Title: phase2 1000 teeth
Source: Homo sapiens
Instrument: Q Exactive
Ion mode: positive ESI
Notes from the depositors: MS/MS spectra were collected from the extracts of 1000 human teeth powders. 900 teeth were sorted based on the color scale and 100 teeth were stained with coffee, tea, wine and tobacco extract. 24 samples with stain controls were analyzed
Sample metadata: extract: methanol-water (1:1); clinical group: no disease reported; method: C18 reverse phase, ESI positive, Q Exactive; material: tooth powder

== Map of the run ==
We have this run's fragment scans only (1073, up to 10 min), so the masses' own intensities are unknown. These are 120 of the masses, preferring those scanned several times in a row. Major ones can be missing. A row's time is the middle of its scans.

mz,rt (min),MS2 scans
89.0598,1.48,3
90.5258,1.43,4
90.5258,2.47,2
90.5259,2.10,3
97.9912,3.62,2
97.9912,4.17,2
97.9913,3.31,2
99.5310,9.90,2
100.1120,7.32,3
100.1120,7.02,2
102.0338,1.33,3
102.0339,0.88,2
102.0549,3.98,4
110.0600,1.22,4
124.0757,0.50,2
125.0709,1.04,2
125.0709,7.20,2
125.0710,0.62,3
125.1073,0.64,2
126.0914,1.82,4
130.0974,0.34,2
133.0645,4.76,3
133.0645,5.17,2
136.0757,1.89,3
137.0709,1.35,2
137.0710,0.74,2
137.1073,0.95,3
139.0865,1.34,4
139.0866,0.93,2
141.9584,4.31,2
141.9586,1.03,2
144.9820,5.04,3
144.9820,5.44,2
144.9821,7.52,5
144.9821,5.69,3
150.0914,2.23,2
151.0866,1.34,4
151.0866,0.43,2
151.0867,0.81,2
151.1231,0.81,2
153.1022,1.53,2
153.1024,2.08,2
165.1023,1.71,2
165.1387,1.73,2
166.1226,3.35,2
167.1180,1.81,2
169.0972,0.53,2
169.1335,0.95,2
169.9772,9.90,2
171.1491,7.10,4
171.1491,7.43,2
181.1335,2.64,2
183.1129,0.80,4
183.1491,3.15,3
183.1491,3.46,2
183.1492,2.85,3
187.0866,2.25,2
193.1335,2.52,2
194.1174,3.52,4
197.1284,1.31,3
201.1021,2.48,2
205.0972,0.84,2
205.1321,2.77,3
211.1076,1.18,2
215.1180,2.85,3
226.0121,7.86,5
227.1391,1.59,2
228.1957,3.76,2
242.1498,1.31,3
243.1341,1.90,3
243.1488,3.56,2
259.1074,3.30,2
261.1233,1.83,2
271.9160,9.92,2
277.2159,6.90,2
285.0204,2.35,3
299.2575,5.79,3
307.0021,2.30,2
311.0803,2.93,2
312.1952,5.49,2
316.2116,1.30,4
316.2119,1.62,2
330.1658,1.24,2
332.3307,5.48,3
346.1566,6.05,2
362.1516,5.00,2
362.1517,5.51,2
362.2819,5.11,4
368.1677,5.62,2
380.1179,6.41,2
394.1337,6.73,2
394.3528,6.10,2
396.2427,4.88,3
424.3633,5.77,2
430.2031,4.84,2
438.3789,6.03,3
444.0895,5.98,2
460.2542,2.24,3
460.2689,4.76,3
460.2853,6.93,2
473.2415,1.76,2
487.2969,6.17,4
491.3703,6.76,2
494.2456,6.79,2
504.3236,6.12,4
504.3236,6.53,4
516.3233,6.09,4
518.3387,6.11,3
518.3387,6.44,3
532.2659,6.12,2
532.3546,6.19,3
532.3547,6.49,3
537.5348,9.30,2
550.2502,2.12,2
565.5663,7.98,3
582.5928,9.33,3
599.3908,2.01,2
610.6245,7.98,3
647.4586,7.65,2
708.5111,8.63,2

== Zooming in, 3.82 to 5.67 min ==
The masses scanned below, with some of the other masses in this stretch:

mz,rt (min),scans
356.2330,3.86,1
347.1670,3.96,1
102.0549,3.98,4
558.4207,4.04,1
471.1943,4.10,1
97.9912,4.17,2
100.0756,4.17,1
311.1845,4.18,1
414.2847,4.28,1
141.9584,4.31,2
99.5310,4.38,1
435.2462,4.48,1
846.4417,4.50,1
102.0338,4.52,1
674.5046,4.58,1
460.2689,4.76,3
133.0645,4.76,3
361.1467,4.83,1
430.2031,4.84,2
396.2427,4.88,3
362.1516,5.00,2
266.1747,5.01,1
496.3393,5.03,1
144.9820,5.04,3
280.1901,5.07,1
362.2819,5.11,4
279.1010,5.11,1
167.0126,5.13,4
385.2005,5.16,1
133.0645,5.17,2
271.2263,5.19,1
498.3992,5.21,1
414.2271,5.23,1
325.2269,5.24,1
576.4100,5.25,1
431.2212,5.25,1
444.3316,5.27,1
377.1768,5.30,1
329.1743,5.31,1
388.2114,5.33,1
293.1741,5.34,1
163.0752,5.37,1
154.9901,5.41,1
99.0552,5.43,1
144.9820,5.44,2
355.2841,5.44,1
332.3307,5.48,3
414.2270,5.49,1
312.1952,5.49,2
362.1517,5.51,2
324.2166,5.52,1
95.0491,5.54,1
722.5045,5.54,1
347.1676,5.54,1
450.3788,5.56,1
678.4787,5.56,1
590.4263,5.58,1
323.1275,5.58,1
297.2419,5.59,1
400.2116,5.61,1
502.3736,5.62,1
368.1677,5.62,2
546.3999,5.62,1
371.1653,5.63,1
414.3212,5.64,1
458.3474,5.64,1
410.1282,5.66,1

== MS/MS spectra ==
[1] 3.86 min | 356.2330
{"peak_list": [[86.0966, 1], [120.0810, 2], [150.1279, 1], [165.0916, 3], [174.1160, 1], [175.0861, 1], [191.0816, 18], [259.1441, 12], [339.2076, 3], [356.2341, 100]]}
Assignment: The ion is C21H30N3O2+.
Peaks: 86.0966 C5H12N+; 120.0810 C8H10N+; 150.1279 C10H16N+; 165.0916 C10H13O2+; 175.0861 C10H11N2O+; 191.0816 C10H11N2O2+; 259.1441 C15H19N2O2+; 339.2076 C21H27N2O2+; 356.2341 C21H30N3O2+ (precursor)

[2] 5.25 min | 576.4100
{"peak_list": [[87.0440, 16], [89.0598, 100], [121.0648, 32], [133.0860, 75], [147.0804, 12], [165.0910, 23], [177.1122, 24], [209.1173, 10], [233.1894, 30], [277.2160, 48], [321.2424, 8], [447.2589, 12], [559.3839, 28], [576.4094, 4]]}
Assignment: Tentatively Anapoe-X-114, CC(C)(C)CC(C)(C)c1ccc(OCCOCCOCCOCCOCCOCCOCCOCCO)cc1 (C30H54O9, [M+NH4]+).
Peaks: 87.0440 C4H7O2+; 89.0598 C4H9O2+; 121.0648 C8H9O+; 133.0860 C6H13O3+; 147.0804 C10H11O+; 165.0910 C10H13O2+; 177.1122 C8H17O4+; 209.1173 C12H17O3+; 233.1894 C16H25O+; 277.2160 C18H29O2+; 447.2589 C22H39O9+; 559.3839 C30H55O9+; 576.4094 C30H58NO9+ (precursor)
Ranked candidates for C30H54O9 [M+NH4]+: Anapoe-X-114, CC(C)(C)CC(C)(C)c1ccc(OCCOCCOCCOCCOCCOCCOCCOCCO)cc1 0.53; CCCCCCCCc1ccc(OCCOCCOCCOCCOCCOCCOCCOCCO)cc1 0.11; not listed 0.36

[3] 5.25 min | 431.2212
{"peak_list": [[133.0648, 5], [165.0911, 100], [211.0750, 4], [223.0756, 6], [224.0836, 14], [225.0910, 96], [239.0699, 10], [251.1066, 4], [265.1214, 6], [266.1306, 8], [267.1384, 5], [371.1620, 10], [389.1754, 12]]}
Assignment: Best ion formula, uncertain: C28H31O4+.
Peaks: 133.0648 C9H9O+; 165.0911 C10H13O2+; 211.0750 C14H11O2+; 223.0756 C15H11O2+; 224.0836 C15H12O2+•; 225.0910 C15H13O2+; 239.0699 C15H11O3+; 251.1066 C17H15O2+; 265.1214 C18H17O2+; 267.1384 C18H19O2+; 389.1754 C25H25O4+

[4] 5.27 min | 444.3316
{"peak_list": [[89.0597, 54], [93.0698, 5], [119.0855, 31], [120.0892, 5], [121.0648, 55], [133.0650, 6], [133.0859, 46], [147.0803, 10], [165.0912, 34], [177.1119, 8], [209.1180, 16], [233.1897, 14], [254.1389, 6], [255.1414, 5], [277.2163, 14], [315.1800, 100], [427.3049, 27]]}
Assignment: Likely CC(C)(C)CC(C)(C)c1ccc(OCCOCCOCCOCCOCCO)cc1 (C24H42O6, [M+NH4]+).
Peaks: 93.0698 C7H9+; 119.0855 C9H11+; 121.0648 C8H9O+; 133.0650 C9H9O+; 147.0803 C10H11O+; 165.0912 C10H13O2+; 209.1180 C12H17O3+; 233.1897 C16H25O+ from *CCOc1ccc(C(C)(C)CC(C)(C)C)cc1; 315.1800 C16H27O6+ from *c1ccc(OCCOCCOCCOCCOCCO)cc1; 427.3049 C24H43O6+
Ranked candidates for C24H42O6 [M+NH4]+: CC(C)(C)CC(C)(C)c1ccc(OCCOCCOCCOCCOCCO)cc1 0.74; not listed 0.26

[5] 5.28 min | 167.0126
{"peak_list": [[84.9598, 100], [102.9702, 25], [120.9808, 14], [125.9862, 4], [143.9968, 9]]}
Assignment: Reads as inorganic or metal-containing ion.

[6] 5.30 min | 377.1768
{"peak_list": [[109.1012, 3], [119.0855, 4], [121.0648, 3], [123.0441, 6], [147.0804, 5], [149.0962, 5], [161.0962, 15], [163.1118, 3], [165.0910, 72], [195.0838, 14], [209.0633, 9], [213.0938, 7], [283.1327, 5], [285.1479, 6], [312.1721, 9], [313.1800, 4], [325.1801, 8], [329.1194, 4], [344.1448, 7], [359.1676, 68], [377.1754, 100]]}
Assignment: Mass differences fit H2O to 359.1676. Tentative formulas, best first: C21H29O4S+, score 0.57. If C21H29O4S+: assigned ions: 359.1676 C21H27O3S+, 329.1194 C19H21O3S+, 325.1801 C21H25O3+, 313.1800 C20H25O3+, 285.1479 C18H21O3+, 283.1327 C18H19O3+, 213.0938 C11H17O2S+, 209.0633 C11H13O2S+, 195.0838 C11H15OS+, 165.0910 C10H13O2+, 163.1118 C11H15O+, 161.0962 C11H13O+, 149.0962 C10H13O+, 147.0804 C10H11O+, 123.0441 C7H7O2+, 121.0648 C8H9O+, 119.0855 C9H11+, 109.1012 C8H13+.

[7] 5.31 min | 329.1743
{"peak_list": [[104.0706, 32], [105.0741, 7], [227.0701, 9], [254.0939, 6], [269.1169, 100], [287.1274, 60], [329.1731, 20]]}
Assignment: The ion is C20H25O4+.
Peaks: 227.0701 C14H11O3+; 269.1169 C17H17O3+; 287.1274 C17H19O4+; 329.1731 C20H25O4+ (precursor)

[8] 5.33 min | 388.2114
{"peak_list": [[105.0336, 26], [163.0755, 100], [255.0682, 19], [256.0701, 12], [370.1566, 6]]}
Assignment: The ion is C22H30NO5+.
Peaks: 105.0336 C7H5O+; 163.0755 C10H11O2+

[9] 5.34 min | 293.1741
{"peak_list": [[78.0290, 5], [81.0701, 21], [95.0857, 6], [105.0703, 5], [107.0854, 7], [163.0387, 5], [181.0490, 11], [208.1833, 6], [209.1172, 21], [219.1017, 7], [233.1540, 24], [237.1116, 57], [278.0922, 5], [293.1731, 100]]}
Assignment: Likely formula C17H24O4 ([M+H]+, ion C17H25O4+).
Peaks: 81.0701 C6H9+; 95.0857 C7H11+; 105.0703 C8H9+; 107.0854 C8H11+; 163.0387 C9H7O3+; 181.0490 C9H9O4+; 209.1172 C12H17O3+; 219.1017 C13H15O3+; 233.1540 C15H21O2+; 237.1116 C13H17O4+; 293.1731 C17H25O4+ (precursor)
Ranked candidates for C17H24O4 [M+H]+: CCC(C)C(=O)c1c(OC)cc2c(c1O)CCC(C)(C)O2 0.12; not listed 0.88

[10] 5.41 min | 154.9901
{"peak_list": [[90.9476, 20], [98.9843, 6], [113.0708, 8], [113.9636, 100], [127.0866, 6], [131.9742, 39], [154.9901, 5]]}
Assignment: Reads as inorganic or metal-containing ion.

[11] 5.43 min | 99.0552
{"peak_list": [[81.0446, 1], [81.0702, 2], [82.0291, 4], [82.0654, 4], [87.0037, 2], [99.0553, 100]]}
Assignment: Likely formula C4H6N2O ([M+H]+, ion C4H7N2O+).

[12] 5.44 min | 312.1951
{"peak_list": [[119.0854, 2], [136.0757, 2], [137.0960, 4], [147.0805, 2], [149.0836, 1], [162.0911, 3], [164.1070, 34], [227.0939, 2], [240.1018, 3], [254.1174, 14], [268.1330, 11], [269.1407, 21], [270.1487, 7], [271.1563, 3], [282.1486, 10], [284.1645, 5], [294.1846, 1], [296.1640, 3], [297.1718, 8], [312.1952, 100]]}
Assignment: [M+H]+ of C20H25NO2; a weak lead is CC1=CC(=O)C(C(C)C)=CC1=Nc1cc(C(C)C)c(O)cc1C or something close to it.
Peaks: 119.0854 C9H11+; 136.0757 C8H10NO+; 137.0960 C9H13O+; 147.0805 C10H11O+; 162.0911 C10H12NO+; 164.1070 C10H14NO+; 240.1018 C15H14NO2+; 254.1174 C16H16NO2+; 268.1330 C17H18NO2+; 269.1407 C17H19NO2+•; 270.1487 C17H20NO2+; 282.1486 C18H20NO2+; 284.1645 C18H22NO2+; 294.1846 C20H24NO+; 296.1640 C19H22NO2+; 297.1718 C19H23NO2+•; 312.1952 C20H26NO2+ (precursor)
Ranked candidates for C20H25NO2 [M+H]+: CC1=CC(=O)C(C(C)C)=CC1=Nc1cc(C(C)C)c(O)cc1C 0.41; not listed 0.59

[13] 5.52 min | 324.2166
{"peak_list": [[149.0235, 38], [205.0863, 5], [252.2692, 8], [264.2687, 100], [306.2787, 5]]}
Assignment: Best ion formula, uncertain: C18H30NO4+.

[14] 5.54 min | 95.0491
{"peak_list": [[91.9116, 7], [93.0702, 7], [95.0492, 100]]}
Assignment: The ion is C6H7O+. Possibly formed in the source.

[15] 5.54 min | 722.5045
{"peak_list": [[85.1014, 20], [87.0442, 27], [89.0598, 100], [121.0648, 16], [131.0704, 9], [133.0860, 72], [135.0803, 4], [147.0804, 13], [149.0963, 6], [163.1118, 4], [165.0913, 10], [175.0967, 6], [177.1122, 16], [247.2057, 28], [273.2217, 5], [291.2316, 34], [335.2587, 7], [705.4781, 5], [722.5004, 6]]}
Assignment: [M+NH4]+ of C37H68O12; a weak lead is CCCCCCCCCc1ccc(OCCOCCOCCOCCOCCOCCOCCOCCOCCOCCOCCO)cc1 or something close to it. Likely class: Phenol ethers.
Peaks: 85.1014 C6H13+; 87.0442 C4H7O2+; 89.0598 C4H9O2+; 121.0648 C8H9O+; 131.0704 C6H11O3+; 133.0860 C6H13O3+; 135.0803 C9H11O+; 147.0804 C10H11O+; 149.0963 C10H13O+; 163.1118 C11H15O+; 165.0913 C10H13O2+; 175.0967 C8H15O4+; 177.1122 C8H17O4+; 247.2057 C17H27O+; 273.2217 C19H29O+; 291.2316 C19H31O2+; 335.2587 C21H35O3+; 705.4781 C37H69O12+; 722.5004 C37H72NO12+ (precursor)
Ranked candidates for C37H68O12 [M+NH4]+: CCCCCCCCCc1ccc(OCCOCCOCCOCCOCCOCCOCCOCCOCCOCCOCCO)cc1 0.37; CCCCCCC(C)(C)c1ccc(OCCOCCOCCOCCOCCOCCOCCOCCOCCOCCOCCO)cc1 0.11; CCC(C)CCC(CC)c1ccc(OCCOCCOCCOCCOCCOCCOCCOCCOCCOCCOCCO)cc1 0.06; not listed 0.46

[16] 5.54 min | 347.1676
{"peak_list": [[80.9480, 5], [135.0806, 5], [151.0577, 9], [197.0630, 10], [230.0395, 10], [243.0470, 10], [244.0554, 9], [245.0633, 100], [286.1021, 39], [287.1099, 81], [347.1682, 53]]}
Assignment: Fragments with one fitting formula: 135.0806 C9H11O+. Tentative formulas, best first: C20H27O3S+, score 0.24.

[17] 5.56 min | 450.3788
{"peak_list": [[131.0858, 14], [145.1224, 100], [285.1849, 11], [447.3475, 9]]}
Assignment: Best ion formula, uncertain: C24H52NO6+. A better scan would help confirm this.
Peaks: 131.0858 C10H11+; 145.1224 C8H17O2+

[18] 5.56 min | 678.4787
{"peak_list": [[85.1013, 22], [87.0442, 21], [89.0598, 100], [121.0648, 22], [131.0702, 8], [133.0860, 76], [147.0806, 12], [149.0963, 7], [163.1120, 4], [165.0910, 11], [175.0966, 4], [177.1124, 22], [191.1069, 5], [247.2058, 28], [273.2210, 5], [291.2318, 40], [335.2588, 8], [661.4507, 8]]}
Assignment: [M+NH4]+ of C35H64O11; a weak lead is CCCCCCCCCc1ccc(OCCOCCOCCOCCOCCOCCOCCOCCOCCOCCO)cc1 or something close to it. Likely class: Phenol ethers.
Peaks: 85.1013 C6H13+; 87.0442 C4H7O2+; 89.0598 C4H9O2+; 121.0648 C8H9O+; 131.0702 C6H11O3+; 133.0860 C6H13O3+; 147.0806 C10H11O+; 149.0963 C10H13O+; 163.1120 C11H15O+; 165.0910 C10H13O2+; 175.0966 C8H15O4+; 177.1124 C8H17O4+; 191.1069 C12H15O2+; 247.2058 C17H27O+; 273.2210 C19H29O+; 291.2318 C19H31O2+; 335.2588 C21H35O3+; 661.4507 C35H65O11+
Ranked candidates for C35H64O11 [M+NH4]+: CCCCCCCCCc1ccc(OCCOCCOCCOCCOCCOCCOCCOCCOCCOCCO)cc1 0.18; CCCCCCC(C)(C)c1ccc(OCCOCCOCCOCCOCCOCCOCCOCCOCCOCCO)cc1 0.14; CC(C)CC(C)CC(C)c1ccc(OCCOCCOCCOCCOCCOCCOCCOCCOCCOCCO)cc1 0.06; not listed 0.62

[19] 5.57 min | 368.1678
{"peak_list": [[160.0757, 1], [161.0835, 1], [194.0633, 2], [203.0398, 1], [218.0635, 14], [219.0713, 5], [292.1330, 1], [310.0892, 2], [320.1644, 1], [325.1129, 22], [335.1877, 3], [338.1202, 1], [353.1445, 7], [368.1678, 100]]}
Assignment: Likely formula C22H25NO2S ([M+H]+, ion C22H26NO2S+).
Peaks: 160.0757 C10H10NO+; 194.0633 C10H12NOS+; 218.0635 C12H12NOS+; 219.0713 C12H13NOS+•; 292.1330 C19H18NO2+; 310.0892 C18H16NO2S+; 320.1644 C21H22NO2+; 325.1129 C19H19NO2S+•; 335.1877 C22H25NO2+•; 338.1202 C20H20NO2S+; 353.1445 C21H23NO2S+•; 368.1678 C22H26NO2S+ (precursor)

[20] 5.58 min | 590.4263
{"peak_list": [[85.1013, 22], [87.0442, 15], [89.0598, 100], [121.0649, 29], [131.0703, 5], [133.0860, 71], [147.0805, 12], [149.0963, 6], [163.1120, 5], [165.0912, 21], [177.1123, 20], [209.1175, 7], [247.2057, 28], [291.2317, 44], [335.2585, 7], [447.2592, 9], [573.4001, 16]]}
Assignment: [M+NH4]+ of C31H56O9; a weak lead is CCCCCCCCCc1ccc(OCCOCCOCCOCCOCCOCCOCCOCCO)cc1 or something close to it.
Peaks: 85.1013 C6H13+; 87.0442 C4H7O2+; 121.0649 C8H9O+; 131.0703 C6H11O3+; 147.0805 C10H11O+; 149.0963 C10H13O+; 163.1120 C11H15O+; 165.0912 C10H13O2+; 209.1175 C12H17O3+; 247.2057 C17H27O+; 291.2317 C19H31O2+; 447.2592 C22H39O9+; 573.4001 C31H57O9+
Ranked candidates for C31H56O9 [M+NH4]+: CCCCCCCCCc1ccc(OCCOCCOCCOCCOCCOCCOCCOCCO)cc1 0.30; CCCCCCC(C)(C)c1ccc(OCCOCCOCCOCCOCCOCCOCCOCCO)cc1 0.20; not listed 0.50

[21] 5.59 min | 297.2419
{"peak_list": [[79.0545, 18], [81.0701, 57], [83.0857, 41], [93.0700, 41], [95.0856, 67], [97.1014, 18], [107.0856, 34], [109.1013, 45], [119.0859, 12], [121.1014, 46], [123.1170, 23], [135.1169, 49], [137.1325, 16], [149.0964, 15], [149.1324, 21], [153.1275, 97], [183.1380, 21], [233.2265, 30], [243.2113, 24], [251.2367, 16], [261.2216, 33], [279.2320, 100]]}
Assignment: Likely the lipid FA 18:2;O (C18H32O3, [M+H]+).
Peaks: 79.0545 C6H7+; 81.0701 C6H9+; 83.0857 C6H11+; 93.0700 C7H9+; 95.0856 C7H11+; 97.1014 C7H13+; 107.0856 C8H11+; 109.1013 C8H13+; 119.0859 C9H11+; 121.1014 C9H13+; 123.1170 C9H15+; 135.1169 C10H15+; 137.1325 C10H17+; 149.0964 C10H13O+; 149.1324 C11H17+; 153.1275 C10H17O+; 183.1380 C11H19O2+; 233.2265 C17H29+; 243.2113 C18H27+; 251.2367 C17H31O+; 261.2216 C18H29O+; 279.2320 C18H31O2+

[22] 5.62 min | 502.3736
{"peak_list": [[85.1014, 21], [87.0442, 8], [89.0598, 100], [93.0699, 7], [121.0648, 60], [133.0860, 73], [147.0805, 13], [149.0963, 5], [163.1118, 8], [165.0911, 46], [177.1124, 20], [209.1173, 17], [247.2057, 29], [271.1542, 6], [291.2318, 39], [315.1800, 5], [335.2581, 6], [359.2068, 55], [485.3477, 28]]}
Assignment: Likely formula C27H48O7 ([M+NH4]+, ion C27H52NO7+).
Peaks: 85.1014 C6H13+; 87.0442 C4H7O2+; 93.0699 C7H9+; 121.0648 C8H9O+; 147.0805 C10H11O+; 149.0963 C10H13O+; 163.1118 C11H15O+; 165.0911 C10H13O2+; 209.1173 C12H17O3+; 247.2057 C17H27O+; 271.1542 C14H23O5+; 315.1800 C16H27O6+; 359.2068 C18H31O7+; 485.3477 C27H49O7+
Ranked candidates for C27H48O7 [M+NH4]+: CCCCCCC(C)(C)c1ccc(OCCOCCOCCOCCOCCOCCO)cc1 0.21; CCCCCCCCCc1ccc(OCCOCCOCCOCCOCCOCCO)cc1 0.14; not listed 0.65

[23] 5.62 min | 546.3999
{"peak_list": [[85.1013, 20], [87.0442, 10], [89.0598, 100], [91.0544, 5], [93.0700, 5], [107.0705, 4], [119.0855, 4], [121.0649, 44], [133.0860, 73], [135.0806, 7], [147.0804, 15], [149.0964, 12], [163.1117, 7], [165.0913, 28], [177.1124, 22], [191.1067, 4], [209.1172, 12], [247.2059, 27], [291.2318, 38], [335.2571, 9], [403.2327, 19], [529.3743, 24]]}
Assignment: [M+NH4]+ of C29H52O8; a weak lead is CCCCCCCCCc1ccc(OCCOCCOCCOCCOCCOCCOCCO)cc1 or something close to it.
Peaks: 85.1013 C6H13+; 87.0442 C4H7O2+; 91.0544 C7H7+; 93.0700 C7H9+; 107.0705 C4H11O3+; 119.0855 C9H11+; 121.0649 C8H9O+; 135.0806 C9H11O+; 147.0804 C10H11O+; 149.0964 C10H13O+; 163.1117 C11H15O+; 165.0913 C10H13O2+; 191.1067 C12H15O2+; 209.1172 C12H17O3+; 247.2059 C17H27O+; 291.2318 C19H31O2+; 403.2327 C20H35O8+; 529.3743 C29H53O8+
Ranked candidates for C29H52O8 [M+NH4]+: CCCCCCCCCc1ccc(OCCOCCOCCOCCOCCOCCOCCO)cc1 0.22; CCCCCCC(C)(C)c1ccc(OCCOCCOCCOCCOCCOCCOCCO)cc1 0.18; not listed 0.60

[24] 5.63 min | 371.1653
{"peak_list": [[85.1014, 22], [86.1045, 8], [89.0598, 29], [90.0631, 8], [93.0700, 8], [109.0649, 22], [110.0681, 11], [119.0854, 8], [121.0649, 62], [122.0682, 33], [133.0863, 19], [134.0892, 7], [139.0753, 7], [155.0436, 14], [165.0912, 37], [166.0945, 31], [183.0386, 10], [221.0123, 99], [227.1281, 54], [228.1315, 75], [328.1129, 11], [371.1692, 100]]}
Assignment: Fragments with one fitting formula: 133.0863 C6H13O3+, 121.0649 C8H9O+, 119.0854 C9H11+, 109.0649 C7H9O+, 93.0700 C7H9+, 89.0598 C4H9O2+, 85.1014 C6H13+.

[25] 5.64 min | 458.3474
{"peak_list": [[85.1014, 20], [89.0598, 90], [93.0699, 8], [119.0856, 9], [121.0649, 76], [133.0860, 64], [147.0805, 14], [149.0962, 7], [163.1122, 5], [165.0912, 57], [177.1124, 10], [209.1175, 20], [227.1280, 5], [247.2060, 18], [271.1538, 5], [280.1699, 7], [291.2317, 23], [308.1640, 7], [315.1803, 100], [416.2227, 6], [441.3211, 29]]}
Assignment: Likely formula C25H44O6 ([M+NH4]+, ion C25H48NO6+). Likely class: Benzene and substituted derivatives.
Peaks: 85.1014 C6H13+; 93.0699 C7H9+; 119.0856 C9H11+; 121.0649 C8H9O+; 147.0805 C10H11O+; 149.0962 C10H13O+; 163.1122 C11H15O+; 165.0912 C10H13O2+; 209.1175 C12H17O3+; 227.1280 C12H19O4+; 247.2060 C17H27O+; 271.1538 C14H23O5+; 315.1803 C16H27O6+; 441.3211 C25H45O6+
Ranked candidates for C25H44O6 [M+NH4]+: CCCCCCC(C)(C)c1ccc(OCCOCCOCCOCCOCCO)cc1 0.28; CCCCCCCCCc1ccc(OCCOCCOCCOCCOCCO)cc1 0.14; not listed 0.58

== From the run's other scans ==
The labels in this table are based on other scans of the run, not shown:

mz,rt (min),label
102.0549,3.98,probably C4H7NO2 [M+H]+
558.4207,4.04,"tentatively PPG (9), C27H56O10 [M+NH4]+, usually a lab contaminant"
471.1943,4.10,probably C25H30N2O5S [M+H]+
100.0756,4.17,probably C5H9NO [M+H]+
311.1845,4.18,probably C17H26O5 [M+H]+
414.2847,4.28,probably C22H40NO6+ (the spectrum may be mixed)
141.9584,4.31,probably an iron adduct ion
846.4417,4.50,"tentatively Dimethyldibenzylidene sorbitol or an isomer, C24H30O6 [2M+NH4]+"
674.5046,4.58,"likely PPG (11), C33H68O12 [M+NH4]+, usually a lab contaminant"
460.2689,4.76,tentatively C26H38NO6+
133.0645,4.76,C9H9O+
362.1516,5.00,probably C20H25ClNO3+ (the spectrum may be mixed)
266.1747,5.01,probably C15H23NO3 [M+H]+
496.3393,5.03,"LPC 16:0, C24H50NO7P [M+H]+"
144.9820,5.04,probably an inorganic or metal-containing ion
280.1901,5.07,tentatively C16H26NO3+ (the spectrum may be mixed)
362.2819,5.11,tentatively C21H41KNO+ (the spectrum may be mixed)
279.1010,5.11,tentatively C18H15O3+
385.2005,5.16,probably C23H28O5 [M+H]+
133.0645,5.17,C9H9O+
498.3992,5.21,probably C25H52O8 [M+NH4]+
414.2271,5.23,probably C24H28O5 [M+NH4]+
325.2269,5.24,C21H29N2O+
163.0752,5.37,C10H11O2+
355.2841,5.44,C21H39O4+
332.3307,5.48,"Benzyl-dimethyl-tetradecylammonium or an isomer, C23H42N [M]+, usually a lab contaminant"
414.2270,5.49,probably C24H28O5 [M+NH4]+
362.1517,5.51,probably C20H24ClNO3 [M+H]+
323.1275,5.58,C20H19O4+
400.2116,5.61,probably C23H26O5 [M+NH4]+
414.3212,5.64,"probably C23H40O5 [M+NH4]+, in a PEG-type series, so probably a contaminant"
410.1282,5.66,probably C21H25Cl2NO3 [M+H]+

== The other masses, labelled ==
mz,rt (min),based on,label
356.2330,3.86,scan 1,C21H30N3O2+
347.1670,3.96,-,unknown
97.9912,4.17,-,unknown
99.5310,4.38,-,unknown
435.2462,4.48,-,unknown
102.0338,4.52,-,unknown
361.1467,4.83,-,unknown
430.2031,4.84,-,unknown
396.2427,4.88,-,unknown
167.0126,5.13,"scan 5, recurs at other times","probably an inorganic or metal-containing ion (perhaps background, or a peak's tail)"
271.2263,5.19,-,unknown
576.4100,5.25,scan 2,"tentatively Anapoe-X-114, C30H54O9 [M+NH4]+, usually a lab contaminant"
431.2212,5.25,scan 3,tentatively C28H31O4+
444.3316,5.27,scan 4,"likely CC(C)(C)CC(C)(C)c1ccc(OCCOCCOCCOCCOCCO)cc1, C24H42O6 [M+NH4]+, usually a lab contaminant"
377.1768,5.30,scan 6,unknown
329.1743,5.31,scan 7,C20H25O4+
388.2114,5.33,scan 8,C22H30NO5+
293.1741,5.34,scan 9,probably C17H24O4 [M+H]+
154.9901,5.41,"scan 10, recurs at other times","probably an inorganic or metal-containing ion (perhaps background, or a peak's tail)"
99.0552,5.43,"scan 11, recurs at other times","probably C4H6N2O [M+H]+ (perhaps background, or a peak's tail)"
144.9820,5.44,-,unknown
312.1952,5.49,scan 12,"tentatively CC1=CC(=O)C(C(C)C)=CC1=Nc1cc(C(C)C)c(O)cc1C or an isomer, C20H25NO2 [M+H]+"
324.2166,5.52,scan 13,tentatively C18H30NO4+
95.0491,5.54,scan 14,probably C6H7O+
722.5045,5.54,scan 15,"tentatively CCCCCCCCCc1ccc(OCCOCCOCCOCCOCCOCCOCCOCCOCCOCCOCCO)cc1 or an isomer, C37H68O12 [M+NH4]+, usually a lab contaminant"
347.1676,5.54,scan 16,unknown
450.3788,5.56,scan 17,tentatively C24H52NO6+
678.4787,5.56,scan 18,"tentatively CCCCCCCCCc1ccc(OCCOCCOCCOCCOCCOCCOCCOCCOCCOCCO)cc1 or an isomer, C35H64O11 [M+NH4]+, usually a lab contaminant"
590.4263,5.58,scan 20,"tentatively CCCCCCCCCc1ccc(OCCOCCOCCOCCOCCOCCOCCOCCO)cc1 or an isomer, C31H56O9 [M+NH4]+, usually a lab contaminant"
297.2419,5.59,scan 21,"likely FA 18:2;O, C18H32O3 [M+H]+"
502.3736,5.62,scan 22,"probably C27H48O7 [M+NH4]+, in a PEG-type series, so probably a contaminant"
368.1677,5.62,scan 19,probably C22H25NO2S [M+H]+
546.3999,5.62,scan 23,"tentatively CCCCCCCCCc1ccc(OCCOCCOCCOCCOCCOCCOCCO)cc1 or an isomer, C29H52O8 [M+NH4]+, usually a lab contaminant"
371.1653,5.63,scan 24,unknown
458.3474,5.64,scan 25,"probably C25H44O6 [M+NH4]+, in a PEG-type series, so probably a contaminant"